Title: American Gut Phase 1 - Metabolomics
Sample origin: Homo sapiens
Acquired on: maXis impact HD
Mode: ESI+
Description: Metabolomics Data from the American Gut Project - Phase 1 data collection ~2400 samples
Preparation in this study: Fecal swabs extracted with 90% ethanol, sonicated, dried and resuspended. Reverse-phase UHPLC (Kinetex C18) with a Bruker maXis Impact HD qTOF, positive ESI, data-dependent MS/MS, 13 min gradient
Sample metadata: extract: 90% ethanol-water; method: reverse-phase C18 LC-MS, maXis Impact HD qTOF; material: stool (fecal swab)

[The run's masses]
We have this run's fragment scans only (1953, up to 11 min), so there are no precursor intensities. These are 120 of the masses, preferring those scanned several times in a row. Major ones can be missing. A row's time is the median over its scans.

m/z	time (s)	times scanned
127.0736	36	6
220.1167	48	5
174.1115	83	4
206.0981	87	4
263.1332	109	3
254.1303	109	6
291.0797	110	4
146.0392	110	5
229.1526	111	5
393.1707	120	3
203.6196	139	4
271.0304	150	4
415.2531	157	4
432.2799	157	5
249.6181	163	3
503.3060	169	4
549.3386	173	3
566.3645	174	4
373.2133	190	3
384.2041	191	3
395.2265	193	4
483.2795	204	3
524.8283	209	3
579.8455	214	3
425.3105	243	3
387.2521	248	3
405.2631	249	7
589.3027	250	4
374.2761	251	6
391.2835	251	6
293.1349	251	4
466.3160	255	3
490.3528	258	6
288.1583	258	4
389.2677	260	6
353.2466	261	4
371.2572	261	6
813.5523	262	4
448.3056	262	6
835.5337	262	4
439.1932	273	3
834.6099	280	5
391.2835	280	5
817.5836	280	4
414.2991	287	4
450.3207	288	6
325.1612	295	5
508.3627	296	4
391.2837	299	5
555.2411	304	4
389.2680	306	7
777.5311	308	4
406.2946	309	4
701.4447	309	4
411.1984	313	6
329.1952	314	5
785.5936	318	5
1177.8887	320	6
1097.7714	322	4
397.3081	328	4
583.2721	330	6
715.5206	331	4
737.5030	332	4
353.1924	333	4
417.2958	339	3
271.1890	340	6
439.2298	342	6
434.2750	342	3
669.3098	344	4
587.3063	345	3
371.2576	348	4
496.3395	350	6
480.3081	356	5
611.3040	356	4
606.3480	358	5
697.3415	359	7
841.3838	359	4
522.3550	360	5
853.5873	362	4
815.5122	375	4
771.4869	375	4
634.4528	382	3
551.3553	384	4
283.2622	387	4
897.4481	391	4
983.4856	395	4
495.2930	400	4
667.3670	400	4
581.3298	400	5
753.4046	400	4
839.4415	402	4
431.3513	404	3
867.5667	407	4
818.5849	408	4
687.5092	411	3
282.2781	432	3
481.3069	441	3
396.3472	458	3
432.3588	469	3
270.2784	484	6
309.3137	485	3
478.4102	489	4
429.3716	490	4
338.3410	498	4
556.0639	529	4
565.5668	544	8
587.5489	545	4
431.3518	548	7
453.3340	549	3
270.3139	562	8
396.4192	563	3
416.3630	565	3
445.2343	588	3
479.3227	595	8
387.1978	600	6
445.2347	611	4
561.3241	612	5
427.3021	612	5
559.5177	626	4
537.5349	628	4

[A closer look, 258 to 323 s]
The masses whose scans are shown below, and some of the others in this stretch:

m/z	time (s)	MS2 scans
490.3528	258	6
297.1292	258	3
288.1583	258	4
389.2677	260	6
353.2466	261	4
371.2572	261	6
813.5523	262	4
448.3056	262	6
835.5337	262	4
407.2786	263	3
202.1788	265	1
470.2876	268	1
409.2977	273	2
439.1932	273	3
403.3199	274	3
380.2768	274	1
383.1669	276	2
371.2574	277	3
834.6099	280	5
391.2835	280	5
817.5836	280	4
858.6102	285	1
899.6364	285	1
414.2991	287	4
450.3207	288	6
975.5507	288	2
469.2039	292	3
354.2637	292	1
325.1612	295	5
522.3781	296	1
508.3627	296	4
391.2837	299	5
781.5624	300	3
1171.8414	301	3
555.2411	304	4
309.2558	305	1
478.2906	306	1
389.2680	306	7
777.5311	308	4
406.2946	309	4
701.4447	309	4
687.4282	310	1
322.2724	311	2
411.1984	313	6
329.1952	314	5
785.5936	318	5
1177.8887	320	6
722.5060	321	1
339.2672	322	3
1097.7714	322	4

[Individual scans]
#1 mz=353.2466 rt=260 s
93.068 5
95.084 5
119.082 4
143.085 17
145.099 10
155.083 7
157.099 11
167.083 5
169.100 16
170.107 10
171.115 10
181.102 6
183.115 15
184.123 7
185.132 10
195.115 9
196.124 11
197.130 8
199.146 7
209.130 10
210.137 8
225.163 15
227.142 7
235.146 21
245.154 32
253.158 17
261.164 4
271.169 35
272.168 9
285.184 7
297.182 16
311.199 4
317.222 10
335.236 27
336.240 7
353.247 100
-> Ion formula C24H33O2+; adduct and structure open. Confidence 1.00. Class: Steroids and steroid derivatives. Possibly formed in the source.
Peak assignments: m/z 95.084 C7H11+; m/z 143.085 C11H11+; m/z 145.099 C11H13+; m/z 167.083 C13H11+; m/z 169.100 C13H13+; m/z 171.115 C13H15+; m/z 183.115 C14H15+; m/z 185.132 C14H17+; m/z 195.115 C15H15+; m/z 197.130 C15H17+; m/z 199.146 C15H19+; m/z 209.130 C16H17+; m/z 225.163 C17H21+; m/z 227.142 C16H19O+; m/z 235.146 C18H19+; m/z 245.154 C16H21O2+; m/z 253.158 C18H21O+; m/z 271.169 C18H23O2+ (C6H10 lost); m/z 285.184 C19H25O2+ (C5H8 lost); m/z 297.182 C20H25O2+ (C4H8 lost); m/z 311.199 C21H27O2+ (C3H6 lost); m/z 335.236 C24H31O+ (H2O lost); m/z 353.247 C24H33O2+ (precursor)

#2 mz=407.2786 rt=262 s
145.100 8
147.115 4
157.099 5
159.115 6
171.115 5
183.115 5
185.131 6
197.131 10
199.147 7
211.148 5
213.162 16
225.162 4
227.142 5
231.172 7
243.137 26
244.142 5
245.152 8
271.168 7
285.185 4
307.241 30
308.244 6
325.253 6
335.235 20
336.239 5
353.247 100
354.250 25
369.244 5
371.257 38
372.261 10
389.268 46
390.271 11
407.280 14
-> Level 3: C24H38O5 | [M+H]+ | 3-alpha-7-beta-12-keto or isomer | C1C(O)CCC2(C)C1CC(O)C1C2CC(=O)C2(C)C(C(C)CCC(=O)O)CCC12. (Lipids and lipid-like molecules > Steroids and steroid derivatives).
Peak assignments: m/z 145.100 C11H13+; m/z 147.115 C11H15+; m/z 157.099 C12H13+; m/z 159.115 C12H15+; m/z 171.115 C13H15+; m/z 183.115 C14H15+; m/z 185.131 C14H17+; m/z 197.131 C15H17+; m/z 199.147 C15H19+; m/z 211.148 C16H19+; m/z 213.162 C16H21+; m/z 231.172 C16H23O+; m/z 245.152 C16H21O2+; m/z 307.241 C23H31+; m/z 325.253 C23H33O+; m/z 353.247 C24H33O2+ (3 H2O lost); m/z 389.268 C24H37O4+ (H2O lost); m/z 407.280 C24H39O5+ (precursor)

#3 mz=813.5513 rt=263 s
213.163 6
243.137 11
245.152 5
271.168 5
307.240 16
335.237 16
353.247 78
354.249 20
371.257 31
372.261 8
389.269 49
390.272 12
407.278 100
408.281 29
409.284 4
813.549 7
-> Comes out with scan 2, and together they fit one molecule, C24H38O5, as [M+H]+ there and [2M+H]+ here. So this ion is probably C48H77O10+.
Peak assignments: m/z 213.163 C16H21+; m/z 243.137 C16H19O2+; m/z 245.152 C16H21O2+; m/z 271.168 C18H23O2+; m/z 307.240 C23H31+; m/z 335.237 C24H31O+; m/z 353.247 C24H33O2+; m/z 371.257 C24H35O3+; m/z 389.269 C24H37O4+; m/z 407.278 C24H39O5+; m/z 813.549 C48H77O10+ (precursor)

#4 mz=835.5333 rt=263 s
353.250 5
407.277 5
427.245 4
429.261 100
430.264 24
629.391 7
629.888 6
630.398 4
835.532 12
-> Elutes with scan 2, and together they fit one molecule, C24H38O5, as [M+H]+ there and [2M+Na]+ here. That would make the ion C48H76NaO10+.
Peak assignments: m/z 353.250 C17H37O7+; m/z 835.532 C48H76NaO10+ (precursor)

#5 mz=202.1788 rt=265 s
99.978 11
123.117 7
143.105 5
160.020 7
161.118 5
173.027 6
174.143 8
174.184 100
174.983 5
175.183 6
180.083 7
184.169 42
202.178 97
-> Ion C11H24NO2+, likely [M+H]+ of C11H23NO2; structure open. Confidence 0.93.
Peak assignments: m/z 123.117 C9H15+; m/z 143.105 C8H15O2+ (C3H9N lost); m/z 174.184 C10H24NO+ (CO lost); m/z 184.169 C11H22NO+ (H2O lost); m/z 202.178 C11H24NO2+ (precursor)
Structure candidates for C11H23NO2 [M+H]+, most likely first: CCCCCCCCN(C=O)CCO (in silico): 0.18; something else: 0.82

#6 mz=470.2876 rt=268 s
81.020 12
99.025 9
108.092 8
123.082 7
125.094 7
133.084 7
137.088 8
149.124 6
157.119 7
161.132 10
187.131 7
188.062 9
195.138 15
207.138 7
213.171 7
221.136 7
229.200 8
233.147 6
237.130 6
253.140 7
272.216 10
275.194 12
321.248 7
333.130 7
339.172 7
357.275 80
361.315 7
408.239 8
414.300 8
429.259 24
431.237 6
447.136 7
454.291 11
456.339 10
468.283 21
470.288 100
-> Ion formula C26H41NNaO5+; adduct and structure open. This ion alone may not settle the call. Confidence 0.93.
Peak assignments: m/z 125.094 C6H14NaO+; m/z 161.132 C12H17+; m/z 187.131 C10H19O3+; m/z 195.138 C12H19O2+; m/z 207.138 C13H19O2+; m/z 253.140 C12H22NaO4+; m/z 470.288 C26H41NNaO5+ (precursor)

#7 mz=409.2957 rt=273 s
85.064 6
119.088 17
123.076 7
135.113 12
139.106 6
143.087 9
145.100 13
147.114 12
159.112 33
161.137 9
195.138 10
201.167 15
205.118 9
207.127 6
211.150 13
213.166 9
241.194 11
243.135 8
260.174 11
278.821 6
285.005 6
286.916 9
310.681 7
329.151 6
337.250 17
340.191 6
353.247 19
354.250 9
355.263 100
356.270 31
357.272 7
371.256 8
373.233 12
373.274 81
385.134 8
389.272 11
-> Ion formula C24H41O5+; adduct and structure open. Confidence 1.00. Class: Steroids and steroid derivatives.
Peak assignments: m/z 85.064 C5H9O+; m/z 145.100 C11H13+; m/z 195.138 C12H19O2+; m/z 337.250 C24H33O+; m/z 355.263 C24H35O2+ (3 H2O lost); m/z 373.274 C24H37O3+ (2 H2O lost)
Structure candidates for C24H40O5 [M+H]+, most likely first: Muricholic acid, CC(CCC(=O)O)C1CCC2C3C(O)C(O)C4CC(O)CCC4(C)C3CCC12C: 0.07; 1,3,12-Trihydroxycholan-24-oic acid, CC(CCC(=O)O)C1CCC2C3CCC4CC(O)CC(O)C4(C)C3CC(O)C12C: 0.03; something else: 0.90

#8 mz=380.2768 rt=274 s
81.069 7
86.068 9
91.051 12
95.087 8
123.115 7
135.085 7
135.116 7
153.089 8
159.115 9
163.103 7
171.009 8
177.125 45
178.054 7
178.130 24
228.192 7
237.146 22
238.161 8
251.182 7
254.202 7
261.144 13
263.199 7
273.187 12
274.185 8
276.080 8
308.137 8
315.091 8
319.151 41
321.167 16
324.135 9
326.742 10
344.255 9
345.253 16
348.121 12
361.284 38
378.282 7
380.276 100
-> Losses from the precursor: 2 H2O to 344.255. Low-mass fragments fit 135.116 C10H15+. Formula: undetermined. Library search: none.

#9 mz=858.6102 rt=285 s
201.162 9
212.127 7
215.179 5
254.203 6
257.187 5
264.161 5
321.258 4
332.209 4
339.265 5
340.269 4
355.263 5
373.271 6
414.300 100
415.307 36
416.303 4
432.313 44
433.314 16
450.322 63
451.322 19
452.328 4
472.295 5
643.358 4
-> Best ion formula, uncertain: C50H84NO10+. This ion alone may not settle the call. Confidence 0.66.
Peak assignments: m/z 201.162 C15H21+; m/z 212.127 C11H18NO3+; m/z 215.179 C16H23+; m/z 257.187 C18H25O+; m/z 321.258 C24H33+; m/z 339.265 C24H35O+; m/z 355.263 C24H35O2+; m/z 373.271 C24H37O3+; m/z 414.300 C26H40NO3+; m/z 450.322 C26H44NO5+; m/z 451.322 C23H47O8+

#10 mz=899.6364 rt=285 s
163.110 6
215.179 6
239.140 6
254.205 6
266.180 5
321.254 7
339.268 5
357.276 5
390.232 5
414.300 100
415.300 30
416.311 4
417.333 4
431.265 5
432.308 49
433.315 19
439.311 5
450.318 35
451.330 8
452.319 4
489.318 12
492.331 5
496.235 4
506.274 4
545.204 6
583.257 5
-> Ion formula C52H87N2O10+; adduct and structure open. Confidence 1.00. Class: Steroids and steroid derivatives.
Peak assignments: m/z 215.179 C16H23+; m/z 239.140 C17H19O+; m/z 339.268 C24H35O+; m/z 414.300 C26H40NO3+; m/z 432.308 C26H42NO4+; m/z 433.315 C23H45O7+; m/z 450.318 C26H44NO5+; m/z 451.330 C29H43N2O2+; m/z 492.331 C28H46NO6+; m/z 506.274 C27H40NO8+

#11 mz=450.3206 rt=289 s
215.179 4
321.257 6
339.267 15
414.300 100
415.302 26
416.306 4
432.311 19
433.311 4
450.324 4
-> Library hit: Glycoursodeoxycholic acid; C26H43NO5; [M+H]+; CC(CCC(=O)NCC(=O)O)C1CCC2C3C(O)CC4CC(O)CCC4(C)C3CCC12C. Compound class: Lipids and lipid-like molecules / Steroids and steroid derivatives.
Peak assignments: m/z 215.179 C16H23+; m/z 321.257 C24H33+; m/z 339.267 C24H35O+; m/z 414.300 C26H40NO3+ (2 H2O lost); m/z 432.311 C26H42NO4+ (H2O lost); m/z 450.324 C26H44NO5+ (precursor)

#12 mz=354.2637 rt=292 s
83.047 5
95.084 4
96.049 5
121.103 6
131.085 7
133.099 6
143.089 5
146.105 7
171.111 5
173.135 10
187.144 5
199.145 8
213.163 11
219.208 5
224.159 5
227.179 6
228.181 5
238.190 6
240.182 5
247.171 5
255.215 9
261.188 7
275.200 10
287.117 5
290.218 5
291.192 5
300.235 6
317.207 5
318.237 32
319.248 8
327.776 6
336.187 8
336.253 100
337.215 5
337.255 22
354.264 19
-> Ion C20H36NO4+, likely [M+H]+ of C20H35NO4; structure open. Confidence 0.79.
Peak assignments: m/z 95.084 C7H11+; m/z 131.085 C10H11+; m/z 227.179 C17H23+; m/z 275.200 C18H27O2+; m/z 291.192 C18H27O3+; m/z 336.253 C20H34NO3+ (H2O lost); m/z 354.264 C20H36NO4+ (precursor)

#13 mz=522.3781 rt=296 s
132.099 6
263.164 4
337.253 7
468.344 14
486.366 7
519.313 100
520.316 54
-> Ion formula C30H52NO6+; adduct and structure open. Much of the strong signal is not assigned to this ion.

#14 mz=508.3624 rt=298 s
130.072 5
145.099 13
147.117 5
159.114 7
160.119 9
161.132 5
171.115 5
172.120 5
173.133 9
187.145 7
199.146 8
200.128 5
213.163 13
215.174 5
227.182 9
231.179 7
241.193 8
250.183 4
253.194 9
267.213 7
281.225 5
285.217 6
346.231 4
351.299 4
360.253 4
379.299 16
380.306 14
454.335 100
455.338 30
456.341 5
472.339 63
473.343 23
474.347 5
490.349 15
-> Best ion formula, uncertain: C29H50NO6+. This scan alone may not settle the call.

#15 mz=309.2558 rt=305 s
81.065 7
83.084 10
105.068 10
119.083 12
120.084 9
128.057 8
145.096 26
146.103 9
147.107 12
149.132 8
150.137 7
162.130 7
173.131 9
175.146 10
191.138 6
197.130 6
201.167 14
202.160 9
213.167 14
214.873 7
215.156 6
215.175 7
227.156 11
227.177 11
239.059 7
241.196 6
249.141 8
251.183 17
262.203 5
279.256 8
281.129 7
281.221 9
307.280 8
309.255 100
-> Low-mass fragments fit 149.132 C11H17+, 83.084 C6H11+. Formula: undetermined. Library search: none.

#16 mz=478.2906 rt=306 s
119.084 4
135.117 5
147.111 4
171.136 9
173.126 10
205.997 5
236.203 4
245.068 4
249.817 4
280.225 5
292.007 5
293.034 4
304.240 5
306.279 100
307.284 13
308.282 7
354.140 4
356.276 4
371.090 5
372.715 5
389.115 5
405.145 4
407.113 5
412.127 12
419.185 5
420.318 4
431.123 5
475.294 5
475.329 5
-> Ion C23H45NO7P+, likely [M+H]+ of C23H44NO7P; structure open. Confidence 0.74. Class: Glycerophospholipids.
Peak assignments: m/z 119.084 C9H11+; m/z 135.117 C10H15+; m/z 171.136 C10H19O2+; m/z 280.225 C17H30NO2+; m/z 306.279 C20H36NO+; m/z 356.276 C20H38NO4+

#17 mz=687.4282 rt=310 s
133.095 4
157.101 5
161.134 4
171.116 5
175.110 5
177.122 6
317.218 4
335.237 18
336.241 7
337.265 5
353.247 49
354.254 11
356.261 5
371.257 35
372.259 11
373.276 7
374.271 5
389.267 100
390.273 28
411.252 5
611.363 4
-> Low-mass fragments fit 157.101 C12H13+. Formula: undetermined. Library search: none. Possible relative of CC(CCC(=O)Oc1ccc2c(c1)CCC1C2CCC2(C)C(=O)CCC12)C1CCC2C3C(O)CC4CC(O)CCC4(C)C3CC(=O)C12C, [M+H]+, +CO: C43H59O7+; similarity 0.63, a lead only.

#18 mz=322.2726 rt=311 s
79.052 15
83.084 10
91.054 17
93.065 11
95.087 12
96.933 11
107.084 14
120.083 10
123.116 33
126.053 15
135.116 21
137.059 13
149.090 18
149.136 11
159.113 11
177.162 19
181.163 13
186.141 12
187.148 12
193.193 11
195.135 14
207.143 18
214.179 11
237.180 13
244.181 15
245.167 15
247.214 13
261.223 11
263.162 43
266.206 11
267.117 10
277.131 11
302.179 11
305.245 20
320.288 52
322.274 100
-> Best ion formula, uncertain: C20H36NO2+.

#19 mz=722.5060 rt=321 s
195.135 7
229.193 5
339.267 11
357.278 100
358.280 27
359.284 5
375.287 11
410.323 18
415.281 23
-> Formula candidates: C39H74NNaO7P+ 0.14. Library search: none.

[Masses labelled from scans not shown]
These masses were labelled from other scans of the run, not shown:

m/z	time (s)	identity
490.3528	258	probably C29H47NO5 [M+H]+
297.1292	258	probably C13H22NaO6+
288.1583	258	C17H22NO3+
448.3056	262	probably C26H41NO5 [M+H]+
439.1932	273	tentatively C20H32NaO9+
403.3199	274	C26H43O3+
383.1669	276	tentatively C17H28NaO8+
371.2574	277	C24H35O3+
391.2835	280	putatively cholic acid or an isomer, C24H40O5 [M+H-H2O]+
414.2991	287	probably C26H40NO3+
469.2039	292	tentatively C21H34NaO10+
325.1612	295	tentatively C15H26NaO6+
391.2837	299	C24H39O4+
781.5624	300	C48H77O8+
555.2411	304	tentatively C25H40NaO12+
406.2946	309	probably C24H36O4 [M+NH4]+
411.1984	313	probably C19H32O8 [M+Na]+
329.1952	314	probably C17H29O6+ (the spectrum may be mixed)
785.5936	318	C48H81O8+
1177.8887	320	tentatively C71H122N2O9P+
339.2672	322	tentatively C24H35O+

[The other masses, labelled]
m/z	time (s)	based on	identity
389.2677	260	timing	probably [M+H-H2O]+ of the molecule that gives 407.2786 (tentatively 3-alpha-7-beta-12-keto or an isomer)
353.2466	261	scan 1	C24H33O2+
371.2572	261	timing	probably [M+H-2H2O]+ of the molecule that gives 407.2786 (tentatively 3-alpha-7-beta-12-keto or an isomer)
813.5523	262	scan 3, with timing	probably [2M+H]+ of the molecule that gives 407.2786 (tentatively 3-alpha-7-beta-12-keto or an isomer)
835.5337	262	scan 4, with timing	probably [2M+Na]+ of the molecule that gives 407.2786 (tentatively 3-alpha-7-beta-12-keto or an isomer)
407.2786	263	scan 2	tentatively 3-alpha-7-beta-12-keto or an isomer, C24H38O5 [M+H]+
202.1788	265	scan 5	probably C11H23NO2 [M+H]+
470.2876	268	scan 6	probably C26H41NNaO5+
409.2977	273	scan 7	C24H41O5+
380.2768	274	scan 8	unassigned
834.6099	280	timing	probably [2M+NH4]+ of the molecule that gives 391.2835 (putatively cholic acid or an isomer)
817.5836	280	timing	probably [2M+H]+ of the molecule that gives 391.2835 (putatively cholic acid or an isomer)
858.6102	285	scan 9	tentatively C50H84NO10+
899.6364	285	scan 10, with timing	probably [2M+H]+ of the molecule that gives 450.3207 (putatively Glycoursodeoxycholic acid)
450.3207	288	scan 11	putatively Glycoursodeoxycholic acid, C26H43NO5 [M+H]+
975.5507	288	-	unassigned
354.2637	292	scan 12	probably C20H35NO4 [M+H]+
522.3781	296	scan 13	probably C30H52NO6+ (the spectrum may be mixed)
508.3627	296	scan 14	tentatively C29H50NO6+
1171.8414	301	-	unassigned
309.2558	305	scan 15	unassigned
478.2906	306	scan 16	probably C23H44NO7P [M+H]+
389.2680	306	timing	probably [M+H]+ of the molecule that gives 406.2946 (C24H36O4)
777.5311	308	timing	probably [2M+H]+ of the molecule that gives 406.2946 (C24H36O4)
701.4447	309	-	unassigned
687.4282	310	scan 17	unassigned
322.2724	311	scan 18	tentatively C20H36NO2+
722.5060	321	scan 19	unassigned
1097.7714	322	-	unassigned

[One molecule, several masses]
- At 263 s, 5 masses probably come from one molecule, tentatively 3-alpha-7-beta-12-keto or an isomer (C24H38O5): 407.2786 [M+H]+, 389.2677 [M+H-H2O]+, 371.2572 [M+H-2H2O]+, 813.5523 [2M+H]+ and 835.5337 [2M+Na]+.
- At 280 s, 3 masses probably come from one molecule, putatively cholic acid or an isomer (C24H40O5): 391.2835 [M+H-H2O]+, 817.5836 [2M+H]+ and 834.6099 [2M+NH4]+.
- At 288 s, 2 masses probably come from one molecule, putatively Glycoursodeoxycholic acid (C26H43NO5): 450.3207 [M+H]+ and 899.6364 [2M+H]+.
- At 309 s, 3 masses probably come from one molecule, C24H36O4: 406.2946 [M+NH4]+, 389.2680 [M+H]+ and 777.5311 [2M+H]+.